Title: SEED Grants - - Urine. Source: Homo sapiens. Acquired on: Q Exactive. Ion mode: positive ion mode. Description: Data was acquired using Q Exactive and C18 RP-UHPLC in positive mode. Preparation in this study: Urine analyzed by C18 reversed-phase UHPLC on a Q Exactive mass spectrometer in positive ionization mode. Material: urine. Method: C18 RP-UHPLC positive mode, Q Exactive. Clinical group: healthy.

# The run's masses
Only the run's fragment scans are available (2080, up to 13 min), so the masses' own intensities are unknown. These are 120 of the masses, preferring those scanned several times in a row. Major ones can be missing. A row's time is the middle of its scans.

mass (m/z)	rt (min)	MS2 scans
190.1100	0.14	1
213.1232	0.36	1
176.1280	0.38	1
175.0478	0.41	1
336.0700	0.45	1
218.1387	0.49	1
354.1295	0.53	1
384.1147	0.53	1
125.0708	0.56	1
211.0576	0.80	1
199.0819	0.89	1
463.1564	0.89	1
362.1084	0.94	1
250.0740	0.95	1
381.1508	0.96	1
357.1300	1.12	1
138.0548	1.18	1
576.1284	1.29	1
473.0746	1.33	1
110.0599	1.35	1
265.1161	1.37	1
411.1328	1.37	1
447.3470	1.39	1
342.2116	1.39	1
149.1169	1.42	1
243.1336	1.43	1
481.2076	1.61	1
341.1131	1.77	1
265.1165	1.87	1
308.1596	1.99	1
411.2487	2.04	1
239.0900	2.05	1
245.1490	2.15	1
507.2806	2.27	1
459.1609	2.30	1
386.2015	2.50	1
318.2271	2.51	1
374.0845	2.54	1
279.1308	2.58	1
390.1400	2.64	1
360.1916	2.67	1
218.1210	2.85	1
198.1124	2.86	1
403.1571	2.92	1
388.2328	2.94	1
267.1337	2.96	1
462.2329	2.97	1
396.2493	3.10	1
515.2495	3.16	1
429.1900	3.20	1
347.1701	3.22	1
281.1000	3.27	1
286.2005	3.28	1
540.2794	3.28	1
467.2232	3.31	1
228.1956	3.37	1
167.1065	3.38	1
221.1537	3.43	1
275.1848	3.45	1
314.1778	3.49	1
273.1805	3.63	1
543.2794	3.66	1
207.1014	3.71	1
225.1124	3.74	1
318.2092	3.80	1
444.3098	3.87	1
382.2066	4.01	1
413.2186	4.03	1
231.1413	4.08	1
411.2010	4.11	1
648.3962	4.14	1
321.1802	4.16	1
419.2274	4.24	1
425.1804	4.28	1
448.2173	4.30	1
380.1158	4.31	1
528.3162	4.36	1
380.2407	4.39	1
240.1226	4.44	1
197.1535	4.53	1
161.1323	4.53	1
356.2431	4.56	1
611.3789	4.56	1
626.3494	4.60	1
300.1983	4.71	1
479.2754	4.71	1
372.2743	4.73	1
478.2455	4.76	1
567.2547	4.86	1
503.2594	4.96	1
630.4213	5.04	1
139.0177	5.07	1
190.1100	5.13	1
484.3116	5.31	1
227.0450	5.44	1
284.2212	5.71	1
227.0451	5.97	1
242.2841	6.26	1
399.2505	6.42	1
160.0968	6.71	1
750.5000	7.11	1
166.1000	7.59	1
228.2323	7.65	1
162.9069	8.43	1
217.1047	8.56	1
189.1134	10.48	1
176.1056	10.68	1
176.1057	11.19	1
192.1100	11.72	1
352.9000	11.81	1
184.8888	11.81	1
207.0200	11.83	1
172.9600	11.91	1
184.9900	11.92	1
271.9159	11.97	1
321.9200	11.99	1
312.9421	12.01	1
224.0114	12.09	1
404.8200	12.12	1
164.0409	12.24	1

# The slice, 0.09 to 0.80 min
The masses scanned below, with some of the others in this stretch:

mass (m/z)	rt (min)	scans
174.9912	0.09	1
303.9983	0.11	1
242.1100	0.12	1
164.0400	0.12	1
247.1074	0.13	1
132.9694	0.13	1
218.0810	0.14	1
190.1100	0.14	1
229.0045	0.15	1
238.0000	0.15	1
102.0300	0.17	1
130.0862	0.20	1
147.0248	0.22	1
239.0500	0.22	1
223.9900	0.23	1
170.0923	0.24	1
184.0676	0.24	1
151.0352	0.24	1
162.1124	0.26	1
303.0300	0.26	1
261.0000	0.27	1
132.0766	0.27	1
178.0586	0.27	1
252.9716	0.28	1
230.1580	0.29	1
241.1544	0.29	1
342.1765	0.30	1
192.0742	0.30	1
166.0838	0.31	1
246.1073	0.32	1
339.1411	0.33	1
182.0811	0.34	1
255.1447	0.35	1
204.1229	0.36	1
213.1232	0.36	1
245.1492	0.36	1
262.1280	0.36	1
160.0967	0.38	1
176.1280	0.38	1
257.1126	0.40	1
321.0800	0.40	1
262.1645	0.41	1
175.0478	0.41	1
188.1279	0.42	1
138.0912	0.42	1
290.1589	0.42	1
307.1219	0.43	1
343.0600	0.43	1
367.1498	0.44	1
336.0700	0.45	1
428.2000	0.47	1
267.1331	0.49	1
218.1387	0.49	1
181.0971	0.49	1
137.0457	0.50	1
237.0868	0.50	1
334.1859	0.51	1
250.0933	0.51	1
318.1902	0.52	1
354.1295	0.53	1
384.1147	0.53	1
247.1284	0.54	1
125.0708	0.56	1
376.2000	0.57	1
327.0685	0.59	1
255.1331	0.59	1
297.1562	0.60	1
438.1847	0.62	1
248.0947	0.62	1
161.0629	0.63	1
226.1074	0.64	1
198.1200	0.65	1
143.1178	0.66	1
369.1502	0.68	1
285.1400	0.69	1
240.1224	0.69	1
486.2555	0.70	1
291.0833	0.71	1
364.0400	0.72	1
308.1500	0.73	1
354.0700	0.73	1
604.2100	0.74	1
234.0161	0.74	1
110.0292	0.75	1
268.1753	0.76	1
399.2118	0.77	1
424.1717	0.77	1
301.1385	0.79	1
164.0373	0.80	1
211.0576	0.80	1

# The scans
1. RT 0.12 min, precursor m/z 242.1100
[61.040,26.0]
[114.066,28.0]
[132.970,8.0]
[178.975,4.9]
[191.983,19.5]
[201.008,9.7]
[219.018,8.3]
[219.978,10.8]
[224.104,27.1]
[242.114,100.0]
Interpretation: By mass alone: 114.066 C4H8N3O+. Formula: undetermined. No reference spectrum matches.

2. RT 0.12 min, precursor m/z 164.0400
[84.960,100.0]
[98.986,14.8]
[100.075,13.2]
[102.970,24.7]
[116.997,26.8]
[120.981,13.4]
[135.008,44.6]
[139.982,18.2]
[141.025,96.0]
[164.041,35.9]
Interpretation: Formula: undetermined. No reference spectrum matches.

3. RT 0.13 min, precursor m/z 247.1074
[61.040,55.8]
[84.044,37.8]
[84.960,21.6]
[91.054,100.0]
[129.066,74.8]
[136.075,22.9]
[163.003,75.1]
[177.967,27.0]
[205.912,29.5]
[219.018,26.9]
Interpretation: [M+H]+ of C13H14N2O3; probably Antineoplaston A10, O=C1CCC(NC(=O)Cc2ccccc2)C(=O)N1 or a near isomer.
Possible structures for C13H14N2O3 [M+H]+ (probability):
- Antineoplaston A10, O=C1CCC(NC(=O)Cc2ccccc2)C(=O)N1 (0.49)
- O=C1CCC(NC(=O)C2=CC=CCC=C2)C(=O)N1 (0.04)
- not listed (0.47)
Annotated peaks:
- 84.044 = C4H6NO+
- 91.054 = C7H7+
- 129.066 = C5H9N2O2+
- 136.075 = C8H10NO+

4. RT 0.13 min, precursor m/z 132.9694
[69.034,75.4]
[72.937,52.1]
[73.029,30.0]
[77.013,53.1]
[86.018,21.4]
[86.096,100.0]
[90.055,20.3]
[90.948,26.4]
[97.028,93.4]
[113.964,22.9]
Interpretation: Formula: undetermined. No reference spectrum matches.

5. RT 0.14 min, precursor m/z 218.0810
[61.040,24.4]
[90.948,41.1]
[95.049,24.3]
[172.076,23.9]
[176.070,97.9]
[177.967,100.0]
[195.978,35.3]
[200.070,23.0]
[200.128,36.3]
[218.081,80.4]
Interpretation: Tentative composition C12H12NO3+.

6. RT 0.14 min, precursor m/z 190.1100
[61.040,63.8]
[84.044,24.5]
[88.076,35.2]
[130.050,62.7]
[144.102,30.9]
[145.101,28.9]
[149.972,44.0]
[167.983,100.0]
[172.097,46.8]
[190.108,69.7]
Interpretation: By mass alone: 145.101 C11H13+. Formula: undetermined. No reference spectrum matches.

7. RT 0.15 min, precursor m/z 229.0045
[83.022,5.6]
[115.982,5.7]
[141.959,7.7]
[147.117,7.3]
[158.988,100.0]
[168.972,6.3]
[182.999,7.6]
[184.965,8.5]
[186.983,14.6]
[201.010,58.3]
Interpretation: Precursor loses CO to 201.010. Formula: undetermined. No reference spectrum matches.

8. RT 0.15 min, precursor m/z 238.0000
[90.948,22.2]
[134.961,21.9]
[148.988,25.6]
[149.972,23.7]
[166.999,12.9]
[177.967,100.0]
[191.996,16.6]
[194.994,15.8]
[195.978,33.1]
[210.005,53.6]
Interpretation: Reads as inorganic or metal-containing ion.

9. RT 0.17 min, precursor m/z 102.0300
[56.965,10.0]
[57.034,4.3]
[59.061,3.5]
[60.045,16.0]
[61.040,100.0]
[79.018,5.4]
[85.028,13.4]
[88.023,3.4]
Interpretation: By mass alone: 85.028 C4H5O2+. Formula: undetermined. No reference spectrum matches.

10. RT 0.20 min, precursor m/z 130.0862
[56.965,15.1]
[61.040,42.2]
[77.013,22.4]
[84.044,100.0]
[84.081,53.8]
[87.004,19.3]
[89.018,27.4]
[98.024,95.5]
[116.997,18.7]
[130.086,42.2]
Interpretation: C6H12NO2+; most likely C6H11NO2 as [M+H]+. No structure assigned.

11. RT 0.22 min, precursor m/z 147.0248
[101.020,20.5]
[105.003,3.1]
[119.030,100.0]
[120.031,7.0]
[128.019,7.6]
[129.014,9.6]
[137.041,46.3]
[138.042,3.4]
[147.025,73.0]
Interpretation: Reads as magnesium adduct ion (MgC2H7N2O4+).

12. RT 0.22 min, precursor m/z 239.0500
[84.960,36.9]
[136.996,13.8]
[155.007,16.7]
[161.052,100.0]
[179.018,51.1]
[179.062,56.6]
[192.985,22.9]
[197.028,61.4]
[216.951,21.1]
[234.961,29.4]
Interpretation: Formula: undetermined. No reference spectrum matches.

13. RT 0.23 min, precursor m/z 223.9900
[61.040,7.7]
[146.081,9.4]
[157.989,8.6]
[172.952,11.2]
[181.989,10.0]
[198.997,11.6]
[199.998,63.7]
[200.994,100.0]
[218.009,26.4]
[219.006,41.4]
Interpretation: Formula: undetermined. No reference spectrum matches.

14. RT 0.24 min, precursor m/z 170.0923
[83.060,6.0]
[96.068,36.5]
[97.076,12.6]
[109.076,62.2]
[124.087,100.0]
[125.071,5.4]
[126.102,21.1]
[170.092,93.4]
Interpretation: Putatively 3-methylhistidine (C7H11N3O2, [M+H]+): Cn1cncc1CC(N)C(=O)O Alternative with the same formula: 1-Methyl-L-histidine (Cn1cnc(CC(N)C(=O)O)c1). Class: Organic acids and derivatives > Carboxylic acids and derivatives.
Annotated peaks:
- 83.060 = C4H7N2+ loss of C3H5NO2
- 97.076 = C5H9N2+ loss of C2H3NO2
- 109.076 = C6H9N2+ loss of CH3NO2
- 124.087 = C6H10N3+ loss of CH2O2
- 125.071 = C6H9N2O+ loss of CH3NO
- 126.102 = C6H12N3+ loss of CO2
- 170.092 = C7H12N3O2+ precursor

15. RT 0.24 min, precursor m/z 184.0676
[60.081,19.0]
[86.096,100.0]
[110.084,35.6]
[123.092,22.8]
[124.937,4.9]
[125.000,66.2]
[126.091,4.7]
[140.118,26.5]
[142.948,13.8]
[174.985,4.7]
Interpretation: By mass alone: 123.092 C7H11N2+. Formula: undetermined. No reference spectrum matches.

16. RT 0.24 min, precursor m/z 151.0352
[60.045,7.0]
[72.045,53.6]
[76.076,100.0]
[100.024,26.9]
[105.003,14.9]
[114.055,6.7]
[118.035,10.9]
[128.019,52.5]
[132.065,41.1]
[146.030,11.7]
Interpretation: Reads as magnesium adduct ion (MgC5H7N2O2+). This scan alone may not settle the call.

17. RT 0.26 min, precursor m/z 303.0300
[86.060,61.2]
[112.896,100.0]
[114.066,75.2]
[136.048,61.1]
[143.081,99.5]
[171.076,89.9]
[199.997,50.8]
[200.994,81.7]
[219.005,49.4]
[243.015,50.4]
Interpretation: By mass alone: 86.060 C4H8NO+. Formula: undetermined. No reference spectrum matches.

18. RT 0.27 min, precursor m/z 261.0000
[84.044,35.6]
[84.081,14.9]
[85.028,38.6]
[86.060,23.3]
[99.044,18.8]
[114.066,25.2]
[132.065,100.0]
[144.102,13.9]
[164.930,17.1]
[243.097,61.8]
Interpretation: By mass alone: 84.044 C4H6NO+. Commonly read as 84.044 (glutamate or glutamine fragment), though other structures fit. Formula: undetermined. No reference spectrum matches.

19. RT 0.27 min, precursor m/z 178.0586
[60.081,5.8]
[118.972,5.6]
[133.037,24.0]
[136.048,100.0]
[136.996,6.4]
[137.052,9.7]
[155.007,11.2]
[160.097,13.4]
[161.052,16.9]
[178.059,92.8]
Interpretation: [M+Na]+ of C6H9N3O2; probably histidine, NC(Cc1c[nH]cn1)C(=O)O or a near isomer.
Possible structures for C6H9N3O2 [M+Na]+ (probability):
- histidine, NC(Cc1c[nH]cn1)C(=O)O (0.48)
- N-(6-oxo-4,5-dihydro-1H-pyridazin-5-yl)acetamide, CC(=O)NC1CC=NNC1=O (0.03)
- not listed (0.49)
Annotated peaks:
- 133.037 = C5H6N2NaO+ loss of CH3NO
- 136.048 = C4H7N3NaO+ loss of C2H2O
- 178.059 = C6H9N3NaO2+ precursor

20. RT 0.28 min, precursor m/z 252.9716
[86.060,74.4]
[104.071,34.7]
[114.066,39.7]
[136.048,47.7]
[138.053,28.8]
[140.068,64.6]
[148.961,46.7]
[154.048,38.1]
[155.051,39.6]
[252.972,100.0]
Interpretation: Formula: undetermined. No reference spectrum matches.

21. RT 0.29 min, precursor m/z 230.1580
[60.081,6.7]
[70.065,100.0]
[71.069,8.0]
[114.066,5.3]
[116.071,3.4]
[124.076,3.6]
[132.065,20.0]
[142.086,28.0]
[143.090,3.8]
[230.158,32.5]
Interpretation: Composition C11H21N2O3+; not identified further. The selected precursor is its M+1 isotope peak.

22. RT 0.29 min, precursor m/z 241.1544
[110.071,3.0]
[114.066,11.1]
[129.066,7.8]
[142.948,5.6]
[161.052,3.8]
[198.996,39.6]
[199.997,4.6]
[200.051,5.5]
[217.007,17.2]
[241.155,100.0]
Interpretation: Tentative composition C12H21N2O3+. This spectrum alone may not be enough to confirm it.

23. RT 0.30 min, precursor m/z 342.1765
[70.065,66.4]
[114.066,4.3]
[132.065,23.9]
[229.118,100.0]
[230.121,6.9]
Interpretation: Tentative composition C14H24N5O5+.
Annotated peaks:
- 70.065 = C4H8N+
- 114.066 = C4H8N3O+
- 132.065 = C5H10NO3+
- 229.118 = C10H17N2O4+

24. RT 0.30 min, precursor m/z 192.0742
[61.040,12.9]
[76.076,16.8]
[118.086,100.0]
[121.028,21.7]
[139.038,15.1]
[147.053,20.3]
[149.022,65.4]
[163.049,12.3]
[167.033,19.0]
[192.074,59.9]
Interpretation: Comes out with scan 14, and together they fit one molecule, C7H11N3O2, as [M+H]+ there and [M+Na]+ here. That would make the ion C7H11N3NaO2+.

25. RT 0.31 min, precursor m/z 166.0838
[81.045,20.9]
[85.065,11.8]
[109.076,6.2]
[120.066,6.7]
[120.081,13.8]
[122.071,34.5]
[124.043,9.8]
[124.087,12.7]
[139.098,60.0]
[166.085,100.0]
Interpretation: By mass alone: 124.087 C6H10N3+, 122.071 C6H8N3+, 120.066 C4H10NO3+, 109.076 C6H9N2+, 85.065 C5H9O+. Formula: undetermined. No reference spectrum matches.

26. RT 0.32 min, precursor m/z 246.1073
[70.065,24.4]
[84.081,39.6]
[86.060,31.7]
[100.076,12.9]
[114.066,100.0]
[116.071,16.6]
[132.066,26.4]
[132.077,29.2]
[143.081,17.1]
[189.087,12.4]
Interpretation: C9H16N3O5+; most likely C9H15N3O5 as [M+H]+. No structure assigned.
Annotated peaks:
- 70.065 = C4H8N+
- 84.081 = C5H10N+
- 86.060 = C4H8NO+
- 100.076 = C5H10NO+
- 114.066 = C4H8N3O+
- 132.066 = C5H10NO3+
- 132.077 = C4H10N3O2+
- 143.081 = C6H11N2O2+
- 189.087 = C7H13N2O4+ loss of C2H3NO

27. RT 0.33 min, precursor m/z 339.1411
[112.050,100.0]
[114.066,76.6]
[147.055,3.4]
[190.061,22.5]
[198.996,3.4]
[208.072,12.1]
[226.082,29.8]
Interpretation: Tentative composition C15H24NaO7+. This ion alone may not settle the call.
Annotated peaks:
- 190.061 = C9H11NaO3+•

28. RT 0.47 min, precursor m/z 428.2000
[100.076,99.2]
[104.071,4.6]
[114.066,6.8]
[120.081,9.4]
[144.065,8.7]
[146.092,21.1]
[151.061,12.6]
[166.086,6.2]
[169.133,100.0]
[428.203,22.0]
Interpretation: By mass alone: 169.133 C9H17N2O+, 151.061 C6H7N4O+, 146.092 C5H12N3O2+, 144.065 C6H10NO3+, 120.081 C8H10N+, 114.066 C4H8N3O+, 100.076 C5H10NO+. Formula: undetermined. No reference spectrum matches.

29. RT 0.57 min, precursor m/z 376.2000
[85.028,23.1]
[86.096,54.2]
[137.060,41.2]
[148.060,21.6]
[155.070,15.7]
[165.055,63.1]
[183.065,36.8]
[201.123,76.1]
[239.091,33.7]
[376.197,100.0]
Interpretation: By mass alone: 155.070 C8H11O3+, 86.096 C5H12N+, 85.028 C4H5O2+. Commonly read as 86.096 (leucine or isoleucine immonium), though other structures fit. Formula: undetermined. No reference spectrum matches.

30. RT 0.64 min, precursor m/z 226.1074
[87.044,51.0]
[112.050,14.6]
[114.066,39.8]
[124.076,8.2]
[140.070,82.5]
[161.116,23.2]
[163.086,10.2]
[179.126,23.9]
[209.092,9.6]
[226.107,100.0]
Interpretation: C11H16NO4+; most likely C11H15NO4 as [M+H]+. No structure assigned. Likely class: Carboxylic acids and derivatives. This scan alone may not settle the call.
Annotated peaks:
- 87.044 = C4H7O2+
- 124.076 = C7H10NO+
- 140.070 = C7H10NO2+ loss of C4H6O2
- 226.107 = C11H16NO4+ precursor

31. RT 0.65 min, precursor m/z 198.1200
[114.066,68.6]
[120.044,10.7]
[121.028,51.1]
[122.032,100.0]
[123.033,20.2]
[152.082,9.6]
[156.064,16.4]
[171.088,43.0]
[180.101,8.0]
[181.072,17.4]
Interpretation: Formula: undetermined. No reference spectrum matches.

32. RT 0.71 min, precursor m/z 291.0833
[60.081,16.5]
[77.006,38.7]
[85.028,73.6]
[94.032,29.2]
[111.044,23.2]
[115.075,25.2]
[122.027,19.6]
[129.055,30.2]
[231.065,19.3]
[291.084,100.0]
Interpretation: By mass alone: 129.055 C6H9O3+, 115.075 C6H11O2+, 111.044 C6H7O2+, 85.028 C4H5O2+, 60.081 C3H10N+. Commonly read as 85.028 (the acylcarnitine marker), though other structures fit. Formula: undetermined. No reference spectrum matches.

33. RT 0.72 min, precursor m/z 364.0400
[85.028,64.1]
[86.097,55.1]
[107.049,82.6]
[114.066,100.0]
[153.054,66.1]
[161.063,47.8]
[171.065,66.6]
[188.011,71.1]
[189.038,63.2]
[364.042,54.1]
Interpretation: By mass alone: 114.066 C4H8N3O+, 107.049 C7H7O+, 86.097 C5H12N+, 85.028 C4H5O2+. Commonly read as 86.097 (leucine or isoleucine immonium), though other structures fit. Formula: undetermined. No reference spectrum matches.

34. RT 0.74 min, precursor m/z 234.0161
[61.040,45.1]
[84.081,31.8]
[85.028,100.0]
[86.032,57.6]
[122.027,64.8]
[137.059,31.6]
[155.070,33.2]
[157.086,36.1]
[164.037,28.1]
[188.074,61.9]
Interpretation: By mass alone: 85.028 C4H5O2+. Formula: undetermined. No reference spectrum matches.

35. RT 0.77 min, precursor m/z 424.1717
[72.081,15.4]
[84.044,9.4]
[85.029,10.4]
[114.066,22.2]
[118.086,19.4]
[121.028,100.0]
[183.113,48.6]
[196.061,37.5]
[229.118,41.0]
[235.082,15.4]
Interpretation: By mass alone: 118.086 C5H12NO2+, 114.066 C4H8N3O+, 85.029 C4H5O2+, 84.044 C4H6NO+, 72.081 C4H10N+. Formula candidates: C19H26N3O8+ 0.30. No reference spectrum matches.

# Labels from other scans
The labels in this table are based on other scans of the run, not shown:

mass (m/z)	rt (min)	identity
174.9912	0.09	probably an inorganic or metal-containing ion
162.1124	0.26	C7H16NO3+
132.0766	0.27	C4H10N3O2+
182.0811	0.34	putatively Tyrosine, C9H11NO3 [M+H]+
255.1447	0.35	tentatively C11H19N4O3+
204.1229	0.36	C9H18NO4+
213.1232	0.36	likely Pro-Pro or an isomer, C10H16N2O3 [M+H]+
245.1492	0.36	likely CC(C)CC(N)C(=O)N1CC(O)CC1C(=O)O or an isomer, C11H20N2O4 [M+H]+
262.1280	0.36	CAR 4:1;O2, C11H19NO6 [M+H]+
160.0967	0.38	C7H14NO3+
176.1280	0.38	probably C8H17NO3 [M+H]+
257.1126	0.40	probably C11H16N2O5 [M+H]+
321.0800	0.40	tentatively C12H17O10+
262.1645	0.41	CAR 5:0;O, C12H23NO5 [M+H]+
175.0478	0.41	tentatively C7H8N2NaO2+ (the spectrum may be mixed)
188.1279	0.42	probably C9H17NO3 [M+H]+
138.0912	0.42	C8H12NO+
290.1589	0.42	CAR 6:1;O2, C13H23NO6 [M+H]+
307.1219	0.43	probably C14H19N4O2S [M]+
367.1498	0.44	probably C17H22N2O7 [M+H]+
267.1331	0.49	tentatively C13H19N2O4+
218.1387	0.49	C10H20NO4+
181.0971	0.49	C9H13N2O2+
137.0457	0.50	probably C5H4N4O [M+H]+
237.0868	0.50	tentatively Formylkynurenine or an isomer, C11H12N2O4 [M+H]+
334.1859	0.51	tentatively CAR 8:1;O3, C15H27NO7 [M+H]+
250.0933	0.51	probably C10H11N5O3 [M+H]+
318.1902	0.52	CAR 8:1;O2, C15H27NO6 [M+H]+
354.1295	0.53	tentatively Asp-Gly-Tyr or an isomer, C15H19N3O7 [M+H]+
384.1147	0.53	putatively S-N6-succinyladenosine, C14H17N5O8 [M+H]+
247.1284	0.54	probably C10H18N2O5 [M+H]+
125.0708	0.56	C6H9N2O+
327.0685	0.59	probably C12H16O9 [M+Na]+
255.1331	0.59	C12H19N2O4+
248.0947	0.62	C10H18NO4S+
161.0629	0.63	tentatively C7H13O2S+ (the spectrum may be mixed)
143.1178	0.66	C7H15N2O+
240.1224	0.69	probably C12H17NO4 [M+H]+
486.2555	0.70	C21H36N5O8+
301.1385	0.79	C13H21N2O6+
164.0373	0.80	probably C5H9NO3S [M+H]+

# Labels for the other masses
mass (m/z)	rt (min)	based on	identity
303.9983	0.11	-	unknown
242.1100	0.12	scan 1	unknown
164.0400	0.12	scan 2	unknown
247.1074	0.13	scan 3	likely Antineoplaston A10 or an isomer, C13H14N2O3 [M+H]+
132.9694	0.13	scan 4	unknown
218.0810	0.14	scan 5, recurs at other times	tentatively C12H12NO3+ (perhaps background, or a peak's tail)
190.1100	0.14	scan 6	unknown
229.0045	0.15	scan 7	unknown
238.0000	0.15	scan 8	probably an inorganic or metal-containing ion
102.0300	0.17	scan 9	unknown
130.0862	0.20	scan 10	probably C6H11NO2 [M+H]+
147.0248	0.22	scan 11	probably a magnesium adduct ion
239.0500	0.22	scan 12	unknown
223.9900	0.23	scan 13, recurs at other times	unknown (perhaps background, or a peak's tail)
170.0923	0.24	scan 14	putatively 3-methylhistidine or an isomer, C7H11N3O2 [M+H]+
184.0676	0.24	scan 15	unknown
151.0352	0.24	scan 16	probably a magnesium adduct ion
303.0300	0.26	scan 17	unknown
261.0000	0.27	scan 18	unknown
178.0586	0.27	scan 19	likely histidine or an isomer, C6H9N3O2 [M+Na]+
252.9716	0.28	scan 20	unknown
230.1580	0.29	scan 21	perhaps an isotope peak of C11H21N2O3+
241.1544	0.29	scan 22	tentatively C12H21N2O3+
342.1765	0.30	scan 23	tentatively C14H24N5O5+
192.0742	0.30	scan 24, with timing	probably [M+Na]+ of the molecule that gives 170.0923 (putatively 3-methylhistidine or an isomer)
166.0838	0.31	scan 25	unknown
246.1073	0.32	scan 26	probably C9H15N3O5 [M+H]+
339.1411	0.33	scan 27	tentatively C15H24NaO7+
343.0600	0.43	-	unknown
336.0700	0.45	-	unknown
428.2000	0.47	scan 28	unknown
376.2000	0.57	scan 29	unknown
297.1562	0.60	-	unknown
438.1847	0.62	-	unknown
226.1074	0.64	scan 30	probably C11H15NO4 [M+H]+
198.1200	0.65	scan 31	unknown
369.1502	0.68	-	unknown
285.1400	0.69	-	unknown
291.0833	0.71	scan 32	unknown
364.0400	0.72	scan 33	unknown
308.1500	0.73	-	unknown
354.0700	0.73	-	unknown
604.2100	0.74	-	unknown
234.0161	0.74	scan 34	unknown
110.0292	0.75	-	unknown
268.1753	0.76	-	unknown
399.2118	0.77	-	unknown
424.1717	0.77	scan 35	unknown
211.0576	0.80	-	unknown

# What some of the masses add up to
- At 0.24 min, 2 masses probably come from one molecule, putatively 3-methylhistidine or an isomer (C7H11N3O2): 170.0923 [M+H]+ and 192.0742 [M+Na]+.